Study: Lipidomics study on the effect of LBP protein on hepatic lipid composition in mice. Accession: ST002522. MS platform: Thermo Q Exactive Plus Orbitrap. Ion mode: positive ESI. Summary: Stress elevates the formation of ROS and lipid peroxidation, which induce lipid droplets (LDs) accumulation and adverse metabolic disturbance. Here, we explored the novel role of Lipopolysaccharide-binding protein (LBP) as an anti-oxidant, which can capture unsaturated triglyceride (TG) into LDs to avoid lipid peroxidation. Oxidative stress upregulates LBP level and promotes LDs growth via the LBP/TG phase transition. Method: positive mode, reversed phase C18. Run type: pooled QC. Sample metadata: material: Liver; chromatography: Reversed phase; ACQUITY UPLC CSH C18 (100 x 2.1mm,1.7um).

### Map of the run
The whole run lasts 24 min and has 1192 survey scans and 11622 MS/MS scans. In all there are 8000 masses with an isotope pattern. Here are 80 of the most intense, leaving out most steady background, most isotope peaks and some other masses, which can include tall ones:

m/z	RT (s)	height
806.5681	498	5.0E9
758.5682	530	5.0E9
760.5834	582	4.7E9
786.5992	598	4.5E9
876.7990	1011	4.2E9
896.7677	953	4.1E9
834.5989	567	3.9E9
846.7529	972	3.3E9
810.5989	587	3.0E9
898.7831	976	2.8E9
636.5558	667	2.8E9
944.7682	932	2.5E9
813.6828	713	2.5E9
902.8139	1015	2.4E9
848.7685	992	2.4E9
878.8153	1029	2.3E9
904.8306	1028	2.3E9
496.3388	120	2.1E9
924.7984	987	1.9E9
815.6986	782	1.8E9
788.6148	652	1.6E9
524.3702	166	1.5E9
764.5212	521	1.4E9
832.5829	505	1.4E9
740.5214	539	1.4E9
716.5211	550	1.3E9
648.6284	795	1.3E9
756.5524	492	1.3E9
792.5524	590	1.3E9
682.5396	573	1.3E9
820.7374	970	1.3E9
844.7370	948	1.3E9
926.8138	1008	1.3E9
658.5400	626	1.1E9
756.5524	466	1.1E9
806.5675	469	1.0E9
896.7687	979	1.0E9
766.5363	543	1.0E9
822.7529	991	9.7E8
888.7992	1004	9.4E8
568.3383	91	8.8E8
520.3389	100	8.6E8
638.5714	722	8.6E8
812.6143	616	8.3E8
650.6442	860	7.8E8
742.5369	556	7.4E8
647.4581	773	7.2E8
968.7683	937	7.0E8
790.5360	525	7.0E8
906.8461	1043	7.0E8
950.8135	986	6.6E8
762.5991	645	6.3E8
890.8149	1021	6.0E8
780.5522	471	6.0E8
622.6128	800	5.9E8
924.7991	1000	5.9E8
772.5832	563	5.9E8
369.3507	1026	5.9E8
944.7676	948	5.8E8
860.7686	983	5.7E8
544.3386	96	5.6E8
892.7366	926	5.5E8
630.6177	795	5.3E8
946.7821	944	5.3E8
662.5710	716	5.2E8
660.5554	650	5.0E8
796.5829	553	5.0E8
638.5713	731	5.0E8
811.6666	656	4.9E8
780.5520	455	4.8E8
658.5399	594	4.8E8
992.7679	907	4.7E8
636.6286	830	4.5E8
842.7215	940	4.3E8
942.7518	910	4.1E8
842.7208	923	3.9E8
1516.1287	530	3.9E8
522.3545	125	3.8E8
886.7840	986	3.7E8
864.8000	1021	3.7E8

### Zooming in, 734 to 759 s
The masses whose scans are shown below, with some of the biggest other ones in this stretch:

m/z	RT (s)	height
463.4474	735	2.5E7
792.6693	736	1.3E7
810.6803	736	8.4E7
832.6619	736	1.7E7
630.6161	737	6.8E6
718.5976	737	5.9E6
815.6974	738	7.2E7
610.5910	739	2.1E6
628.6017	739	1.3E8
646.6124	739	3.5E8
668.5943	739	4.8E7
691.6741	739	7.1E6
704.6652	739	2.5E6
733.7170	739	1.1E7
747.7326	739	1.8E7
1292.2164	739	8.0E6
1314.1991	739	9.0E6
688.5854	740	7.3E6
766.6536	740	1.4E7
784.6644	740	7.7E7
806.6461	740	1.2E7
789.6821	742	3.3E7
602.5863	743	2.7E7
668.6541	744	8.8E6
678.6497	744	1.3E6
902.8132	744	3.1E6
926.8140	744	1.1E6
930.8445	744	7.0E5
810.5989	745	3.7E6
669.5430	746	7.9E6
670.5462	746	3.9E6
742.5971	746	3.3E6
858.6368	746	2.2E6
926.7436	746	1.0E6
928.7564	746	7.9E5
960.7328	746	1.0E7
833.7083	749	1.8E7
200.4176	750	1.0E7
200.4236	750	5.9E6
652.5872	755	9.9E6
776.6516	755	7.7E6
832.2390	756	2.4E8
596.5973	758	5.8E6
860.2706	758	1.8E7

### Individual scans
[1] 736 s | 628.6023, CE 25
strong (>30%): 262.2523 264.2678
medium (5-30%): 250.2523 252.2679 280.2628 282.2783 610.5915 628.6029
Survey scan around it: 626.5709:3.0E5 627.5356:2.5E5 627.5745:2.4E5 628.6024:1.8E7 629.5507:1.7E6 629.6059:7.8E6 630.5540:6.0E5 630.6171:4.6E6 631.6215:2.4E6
The ion is C42H78NO2+. Confidence 0.99.
Assigned peaks:
  m/z 250.2523 C17H32N+
  m/z 252.2679 C17H34N+
  m/z 262.2523 C18H32N+
  m/z 280.2628 C18H34NO+
  m/z 610.5915 C42H76NO+ loss of H2O
  m/z 628.6029 C42H78NO2+ (precursor)

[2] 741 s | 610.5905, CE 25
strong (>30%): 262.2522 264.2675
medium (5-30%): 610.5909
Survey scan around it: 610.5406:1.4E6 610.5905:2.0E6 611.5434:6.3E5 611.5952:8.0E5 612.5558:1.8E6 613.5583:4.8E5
The ion is C42H76NO+. This ion alone may not settle the call.

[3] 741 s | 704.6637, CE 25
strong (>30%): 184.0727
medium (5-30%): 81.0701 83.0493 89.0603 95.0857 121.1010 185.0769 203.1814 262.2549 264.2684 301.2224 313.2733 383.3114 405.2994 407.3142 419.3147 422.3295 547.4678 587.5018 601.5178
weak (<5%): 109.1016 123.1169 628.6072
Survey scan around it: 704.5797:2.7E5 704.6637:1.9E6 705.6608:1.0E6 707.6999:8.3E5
By mass alone: 121.1010 C9H13+, 95.0857 C7H11+, 89.0603 C4H9O2+, 83.0493 C5H7O+, 81.0701 C6H9+. Formula: undetermined. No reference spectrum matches.

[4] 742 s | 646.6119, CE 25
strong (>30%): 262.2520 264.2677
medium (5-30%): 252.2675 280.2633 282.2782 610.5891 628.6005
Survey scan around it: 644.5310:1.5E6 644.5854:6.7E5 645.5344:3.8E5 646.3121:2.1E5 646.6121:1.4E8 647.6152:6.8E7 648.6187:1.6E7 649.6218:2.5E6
Lipid: Cer 42:3;O2 (C42H79NO3, [M+H]+).
Assigned peaks:
  m/z 280.2633 C18H34NO+

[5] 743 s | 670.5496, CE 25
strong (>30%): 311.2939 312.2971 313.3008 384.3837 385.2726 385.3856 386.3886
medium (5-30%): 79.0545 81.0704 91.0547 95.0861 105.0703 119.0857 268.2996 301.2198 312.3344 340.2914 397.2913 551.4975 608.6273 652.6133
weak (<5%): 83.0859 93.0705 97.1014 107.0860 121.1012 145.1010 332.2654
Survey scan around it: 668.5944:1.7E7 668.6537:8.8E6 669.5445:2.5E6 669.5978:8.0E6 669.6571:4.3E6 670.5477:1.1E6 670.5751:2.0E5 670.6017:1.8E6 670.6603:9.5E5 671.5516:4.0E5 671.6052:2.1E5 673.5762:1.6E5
By mass alone: 119.0857 C9H11+, 105.0703 C8H9+, 95.0861 C7H11+, 91.0547 C7H7+, 81.0704 C6H9+, 79.0545 C6H7+. Formula: undetermined. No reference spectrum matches. The spectrum may be mixed.

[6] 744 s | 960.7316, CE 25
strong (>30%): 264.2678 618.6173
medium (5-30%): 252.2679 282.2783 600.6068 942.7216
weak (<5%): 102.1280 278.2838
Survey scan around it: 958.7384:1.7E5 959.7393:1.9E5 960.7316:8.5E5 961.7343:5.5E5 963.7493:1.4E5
The ion is C53H102NO13+.

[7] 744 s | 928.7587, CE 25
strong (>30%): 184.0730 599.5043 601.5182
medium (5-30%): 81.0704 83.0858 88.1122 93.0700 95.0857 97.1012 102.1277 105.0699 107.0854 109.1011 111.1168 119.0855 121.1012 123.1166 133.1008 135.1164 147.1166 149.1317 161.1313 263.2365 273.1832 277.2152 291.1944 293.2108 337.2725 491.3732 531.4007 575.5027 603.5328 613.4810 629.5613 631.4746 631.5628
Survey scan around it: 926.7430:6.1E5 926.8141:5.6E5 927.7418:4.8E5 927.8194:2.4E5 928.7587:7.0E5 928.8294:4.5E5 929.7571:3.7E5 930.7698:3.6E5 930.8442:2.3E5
By mass alone: 147.1166 C11H15+, 135.1164 C10H15+, 133.1008 C10H13+, 123.1166 C9H15+, 121.1012 C9H13+, 119.0855 C9H11+, 111.1168 C8H15+, 109.1011 C8H13+, 107.0854 C8H11+, 105.0699 C8H9+, 102.1277 C6H16N+, 97.1012 C7H13+, 95.0857 C7H11+, 93.0700 C7H9+, 88.1122 C5H14N+, 83.0858 C6H11+, 81.0704 C6H9+. Formula: undetermined. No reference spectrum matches.

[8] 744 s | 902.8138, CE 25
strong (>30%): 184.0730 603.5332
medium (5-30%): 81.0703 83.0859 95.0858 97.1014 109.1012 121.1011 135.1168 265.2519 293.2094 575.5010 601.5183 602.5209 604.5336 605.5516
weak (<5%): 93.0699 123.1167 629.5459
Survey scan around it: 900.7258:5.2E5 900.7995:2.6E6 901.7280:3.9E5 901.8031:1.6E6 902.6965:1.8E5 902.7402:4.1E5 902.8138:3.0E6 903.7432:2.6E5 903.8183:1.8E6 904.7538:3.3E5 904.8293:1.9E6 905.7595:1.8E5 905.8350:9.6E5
Level 3: TG 54:3 | C57H104O6 | [M+NH4]+.
Assigned peaks:
  m/z 81.0703 C6H9+
  m/z 83.0859 C6H11+
  m/z 93.0699 C7H9+
  m/z 95.0858 C7H11+
  m/z 97.1014 C7H13+
  m/z 109.1012 C8H13+
  m/z 121.1011 C9H13+
  m/z 123.1167 C9H15+
  m/z 135.1168 C10H15+
  m/z 265.2519 C18H33O+
  m/z 601.5183 C39H69O4+
  m/z 603.5332 C39H71O4+
  m/z 605.5516 C39H73O4+

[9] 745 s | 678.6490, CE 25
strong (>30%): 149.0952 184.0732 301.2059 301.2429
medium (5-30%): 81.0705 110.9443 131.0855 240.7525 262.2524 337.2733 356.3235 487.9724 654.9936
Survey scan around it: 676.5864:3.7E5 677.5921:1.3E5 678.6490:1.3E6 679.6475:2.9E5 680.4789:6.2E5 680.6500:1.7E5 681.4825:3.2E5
By mass alone: 131.0855 C10H11+, 81.0705 C6H9+. Formula: undetermined. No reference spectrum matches.

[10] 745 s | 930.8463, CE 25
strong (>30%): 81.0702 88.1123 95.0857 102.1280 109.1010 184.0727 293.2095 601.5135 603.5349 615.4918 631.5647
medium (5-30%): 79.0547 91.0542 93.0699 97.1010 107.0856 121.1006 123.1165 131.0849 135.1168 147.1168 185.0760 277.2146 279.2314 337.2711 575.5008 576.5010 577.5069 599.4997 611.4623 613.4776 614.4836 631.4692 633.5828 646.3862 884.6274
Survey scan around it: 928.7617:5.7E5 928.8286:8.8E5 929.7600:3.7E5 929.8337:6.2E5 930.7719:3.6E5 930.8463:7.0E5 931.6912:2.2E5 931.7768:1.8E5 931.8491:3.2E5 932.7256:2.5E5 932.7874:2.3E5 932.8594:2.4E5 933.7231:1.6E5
Precursor ion composition C59H112NO6+; no structure assigned.
Assigned peaks:
  m/z 79.0547 C6H7+
  m/z 81.0702 C6H9+
  m/z 88.1123 C5H14N+
  m/z 91.0542 C7H7+
  m/z 93.0699 C7H9+
  m/z 95.0857 C7H11+
  m/z 97.1010 C7H13+
  m/z 102.1280 C6H16N+
  m/z 107.0856 C8H11+
  m/z 109.1010 C8H13+
  m/z 121.1006 C9H13+
  m/z 123.1165 C9H15+
  m/z 131.0849 C10H11+
  m/z 135.1168 C10H15+
  m/z 147.1168 C11H15+
  m/z 279.2314 C18H31O2+
  m/z 576.5010 C36H66NO4+
  m/z 577.5069 C36H67NO4+•
  m/z 603.5349 C39H71O4+
  m/z 631.5647 C41H75O4+
  m/z 633.5828 C41H77O4+

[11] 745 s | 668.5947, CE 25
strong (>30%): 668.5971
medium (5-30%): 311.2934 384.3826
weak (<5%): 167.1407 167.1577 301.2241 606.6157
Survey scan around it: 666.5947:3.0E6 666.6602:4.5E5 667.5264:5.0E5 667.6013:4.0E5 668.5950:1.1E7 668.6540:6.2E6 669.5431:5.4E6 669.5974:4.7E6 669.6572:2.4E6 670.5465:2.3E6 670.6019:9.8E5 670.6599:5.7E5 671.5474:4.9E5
Elutes with scan 4, and the two masses fit one molecule, C42H79NO3, as [M+H]+ there and [M+Na]+ here. Lipid Cer 42:3;O2 (C42H79NO3, [M+Na]+); chains and positions are not fixed. This ion alone may not settle the call. Confidence 0.92.
Assigned peaks:
  m/z 167.1407 C9H20NaO+
  m/z 384.3826 C24H50NO2+
  m/z 668.5971 C42H79NNaO3+ (precursor)

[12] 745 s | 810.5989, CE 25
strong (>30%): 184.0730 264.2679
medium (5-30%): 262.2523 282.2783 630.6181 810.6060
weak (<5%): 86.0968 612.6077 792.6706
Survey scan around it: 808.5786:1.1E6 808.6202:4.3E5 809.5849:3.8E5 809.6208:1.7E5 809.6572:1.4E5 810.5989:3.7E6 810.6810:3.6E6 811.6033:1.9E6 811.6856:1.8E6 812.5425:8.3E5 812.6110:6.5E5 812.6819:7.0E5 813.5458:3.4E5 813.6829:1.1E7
phosphatidylcholine; PC 38:4; C46H84NO8P; [M+H]+. Sum composition; the individual chains are not resolved.
Assigned peaks:
  m/z 86.0968 C5H12N+
  m/z 184.0730 C5H15NO4P+
  m/z 262.2523 C18H32N+
  m/z 264.2679 C18H34N+
  m/z 612.6077 C42H78NO+ loss of C4H7O7P
  m/z 630.6181 C42H80NO2+ loss of C4H5O6P
  m/z 810.6060 C46H85NO8P+ (precursor)

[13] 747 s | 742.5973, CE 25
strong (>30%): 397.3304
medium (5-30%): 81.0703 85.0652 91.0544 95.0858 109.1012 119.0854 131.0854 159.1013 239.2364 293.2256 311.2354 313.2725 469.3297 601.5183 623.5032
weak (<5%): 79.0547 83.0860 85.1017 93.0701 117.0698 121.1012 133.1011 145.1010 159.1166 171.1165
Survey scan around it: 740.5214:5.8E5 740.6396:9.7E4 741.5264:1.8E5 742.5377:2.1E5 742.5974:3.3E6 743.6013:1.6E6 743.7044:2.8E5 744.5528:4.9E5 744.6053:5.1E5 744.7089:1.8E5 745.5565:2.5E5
C46H80NO6+; most likely C46H76O6 as [M+NH4]+. No structure assigned. Confidence 0.96.
Assigned peaks:
  m/z 79.0547 C6H7+
  m/z 81.0703 C6H9+
  m/z 83.0860 C6H11+
  m/z 85.0652 C5H9O+
  m/z 85.1017 C6H13+
  m/z 91.0544 C7H7+
  m/z 93.0701 C7H9+
  m/z 95.0858 C7H11+
  m/z 109.1012 C8H13+
  m/z 117.0698 C9H9+
  m/z 119.0854 C9H11+
  m/z 121.1012 C9H13+
  m/z 131.0854 C10H11+
  m/z 133.1011 C10H13+
  m/z 145.1010 C11H13+
  m/z 159.1013 C8H15O3+
  m/z 159.1166 C12H15+
  m/z 171.1165 C13H15+
  m/z 239.2364 C16H31O+
  m/z 293.2256 C22H29+
  m/z 397.3304 C24H45O4+
  m/z 601.5183 C39H69O4+ loss of C7H11NO2
  m/z 623.5032 C41H67O4+ loss of C5H13NO2

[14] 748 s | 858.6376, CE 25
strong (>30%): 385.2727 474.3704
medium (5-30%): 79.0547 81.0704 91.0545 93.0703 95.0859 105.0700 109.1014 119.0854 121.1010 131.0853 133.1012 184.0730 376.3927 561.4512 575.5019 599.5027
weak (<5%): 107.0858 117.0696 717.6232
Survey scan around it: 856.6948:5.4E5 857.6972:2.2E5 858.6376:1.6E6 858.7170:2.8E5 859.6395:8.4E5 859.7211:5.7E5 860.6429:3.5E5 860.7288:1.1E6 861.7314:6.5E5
The ion is C51H89NO7P+. Confidence 0.98.
Assigned peaks:
  m/z 79.0547 C6H7+
  m/z 81.0704 C6H9+
  m/z 91.0545 C7H7+
  m/z 93.0703 C7H9+
  m/z 95.0859 C7H11+
  m/z 105.0700 C8H9+
  m/z 107.0858 C8H11+
  m/z 109.1014 C8H13+
  m/z 117.0696 C9H9+
  m/z 119.0854 C9H11+
  m/z 121.1010 C9H13+
  m/z 131.0853 C10H11+
  m/z 133.1012 C10H13+
  m/z 184.0730 C5H15NO4P+
  m/z 474.3704 C26H53NO4P+
  m/z 575.5019 C37H67O4+
  m/z 599.5027 C39H67O4+

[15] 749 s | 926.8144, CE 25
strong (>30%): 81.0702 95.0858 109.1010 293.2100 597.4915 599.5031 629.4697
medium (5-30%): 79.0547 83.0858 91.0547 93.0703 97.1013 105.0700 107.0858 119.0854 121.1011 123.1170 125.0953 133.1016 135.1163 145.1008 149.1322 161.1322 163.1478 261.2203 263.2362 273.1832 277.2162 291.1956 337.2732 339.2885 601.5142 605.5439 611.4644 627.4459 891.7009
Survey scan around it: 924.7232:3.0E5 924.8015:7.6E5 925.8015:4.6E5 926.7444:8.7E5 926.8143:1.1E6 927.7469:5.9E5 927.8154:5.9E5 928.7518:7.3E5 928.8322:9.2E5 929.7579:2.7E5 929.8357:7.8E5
The ion is C59H108NO6+. Confidence 0.92.
Assigned peaks:
  m/z 79.0547 C6H7+
  m/z 81.0702 C6H9+
  m/z 83.0858 C6H11+
  m/z 91.0547 C7H7+
  m/z 93.0703 C7H9+
  m/z 95.0858 C7H11+
  m/z 97.1013 C7H13+
  m/z 105.0700 C8H9+
  m/z 107.0858 C8H11+
  m/z 109.1010 C8H13+
  m/z 119.0854 C9H11+
  m/z 121.1011 C9H13+
  m/z 123.1170 C9H15+
  m/z 133.1016 C10H13+
  m/z 135.1163 C10H15+
  m/z 145.1008 C11H13+
  m/z 149.1322 C11H17+
  m/z 161.1322 C12H17+
  m/z 163.1478 C12H19+
  m/z 277.2162 C18H29O2+
  m/z 291.1956 C18H27O3+
  m/z 337.2732 C21H37O3+
  m/z 339.2885 C21H39O3+
  m/z 597.4915 C39H65O4+
  m/z 599.5031 C39H67O4+

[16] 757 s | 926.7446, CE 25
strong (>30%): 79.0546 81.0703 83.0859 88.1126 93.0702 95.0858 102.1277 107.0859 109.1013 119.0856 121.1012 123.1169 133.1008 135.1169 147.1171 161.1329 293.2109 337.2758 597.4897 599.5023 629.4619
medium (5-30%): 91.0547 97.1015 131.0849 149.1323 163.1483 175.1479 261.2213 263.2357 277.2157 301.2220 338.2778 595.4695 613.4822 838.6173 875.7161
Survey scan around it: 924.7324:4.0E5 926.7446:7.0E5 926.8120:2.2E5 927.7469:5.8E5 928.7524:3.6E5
Tentative composition C57H100NO8+. This scan alone may not settle the call. Confidence 0.76.
Assigned peaks:
  m/z 79.0546 C6H7+
  m/z 81.0703 C6H9+
  m/z 83.0859 C6H11+
  m/z 91.0547 C7H7+
  m/z 93.0702 C7H9+
  m/z 95.0858 C7H11+
  m/z 97.1015 C7H13+
  m/z 107.0859 C8H11+
  m/z 109.1013 C8H13+
  m/z 119.0856 C9H11+
  m/z 121.1012 C9H13+
  m/z 123.1169 C9H15+
  m/z 131.0849 C10H11+
  m/z 133.1008 C10H13+
  m/z 135.1169 C10H15+
  m/z 147.1171 C11H15+
  m/z 149.1323 C11H17+
  m/z 161.1329 C12H17+
  m/z 163.1483 C12H19+
  m/z 175.1479 C13H19+
  m/z 261.2213 C18H29O+
  m/z 277.2157 C18H29O2+
  m/z 293.2109 C18H29O3+
  m/z 337.2758 C21H37O3+
  m/z 597.4897 C39H65O4+
  m/z 599.5023 C39H67O4+
  m/z 613.4822 C39H65O5+

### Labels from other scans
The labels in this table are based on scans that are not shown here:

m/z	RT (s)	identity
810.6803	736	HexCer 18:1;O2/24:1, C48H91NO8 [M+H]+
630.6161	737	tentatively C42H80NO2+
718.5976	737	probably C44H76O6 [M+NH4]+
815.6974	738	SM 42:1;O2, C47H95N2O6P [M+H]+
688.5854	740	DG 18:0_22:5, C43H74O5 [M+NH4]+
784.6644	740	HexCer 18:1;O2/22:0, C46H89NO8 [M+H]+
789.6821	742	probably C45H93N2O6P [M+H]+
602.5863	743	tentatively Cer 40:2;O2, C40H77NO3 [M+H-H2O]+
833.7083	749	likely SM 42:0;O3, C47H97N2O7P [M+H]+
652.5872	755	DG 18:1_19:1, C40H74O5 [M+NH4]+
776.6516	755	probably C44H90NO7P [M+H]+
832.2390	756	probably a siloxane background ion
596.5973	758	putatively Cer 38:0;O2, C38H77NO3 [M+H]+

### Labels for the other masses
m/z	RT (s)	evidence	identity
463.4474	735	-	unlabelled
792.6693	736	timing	probably [M+H-H2O]+ of the molecule that gives 810.6803 (HexCer 18:1;O2/24:1)
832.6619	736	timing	probably [M+Na]+ of the molecule that gives 810.6803 (HexCer 18:1;O2/24:1)
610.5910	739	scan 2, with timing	probably [M+H-2H2O]+ of the molecule that gives 646.6124 (Cer 42:3;O2)
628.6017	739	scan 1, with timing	probably [M+H-H2O]+ of the molecule that gives 646.6124 (Cer 42:3;O2)
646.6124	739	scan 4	Cer 42:3;O2, C42H79NO3 [M+H]+
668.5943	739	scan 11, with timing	probably [M+Na]+ of the molecule that gives 646.6124 (Cer 42:3;O2)
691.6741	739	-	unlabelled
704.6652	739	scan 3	unlabelled
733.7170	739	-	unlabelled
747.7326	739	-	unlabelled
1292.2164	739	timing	probably [2M+H]+ of the molecule that gives 646.6124 (Cer 42:3;O2)
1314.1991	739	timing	probably [2M+Na]+ of the molecule that gives 646.6124 (Cer 42:3;O2)
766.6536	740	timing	probably [M+H-H2O]+ of the molecule that gives 784.6644 (HexCer 18:1;O2/22:0)
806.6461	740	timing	probably [M+Na]+ of the molecule that gives 784.6644 (HexCer 18:1;O2/22:0)
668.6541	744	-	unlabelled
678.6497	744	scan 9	unlabelled
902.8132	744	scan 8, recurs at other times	TG 54:3, C57H104O6 [M+NH4]+ (perhaps background, or a peak's tail)
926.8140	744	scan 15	C59H108NO6+
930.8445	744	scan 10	C59H112NO6+
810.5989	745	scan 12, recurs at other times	PC 38:4, C46H84NO8P [M+H]+ (perhaps background, or a peak's tail)
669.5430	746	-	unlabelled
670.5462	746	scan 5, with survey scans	probably an isotope peak of 669.5430
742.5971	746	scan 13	probably C46H76O6 [M+NH4]+
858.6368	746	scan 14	C51H89NO7P+
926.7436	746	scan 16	tentatively C57H100NO8+
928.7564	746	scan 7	unlabelled
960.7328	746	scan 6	probably C53H102NO13+
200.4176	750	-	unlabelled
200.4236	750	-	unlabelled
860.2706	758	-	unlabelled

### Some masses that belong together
- At 736 s, 3 masses probably come from one molecule, HexCer 18:1;O2/24:1 (C48H91NO8): 810.6803 [M+H]+, 832.6619 [M+Na]+ and 792.6693 [M+H-H2O]+.
- At 739 s, 6 masses probably come from one molecule, Cer 42:3;O2 (C42H79NO3): 646.6124 [M+H]+, 668.5943 [M+Na]+, 628.6017 [M+H-H2O]+, 610.5910 [M+H-2H2O]+, 1292.2164 [2M+H]+ and 1314.1991 [2M+Na]+.
- At 740 s, 3 masses probably come from one molecule, HexCer 18:1;O2/22:0 (C46H89NO8): 784.6644 [M+H]+, 806.6461 [M+Na]+ and 766.6536 [M+H-H2O]+.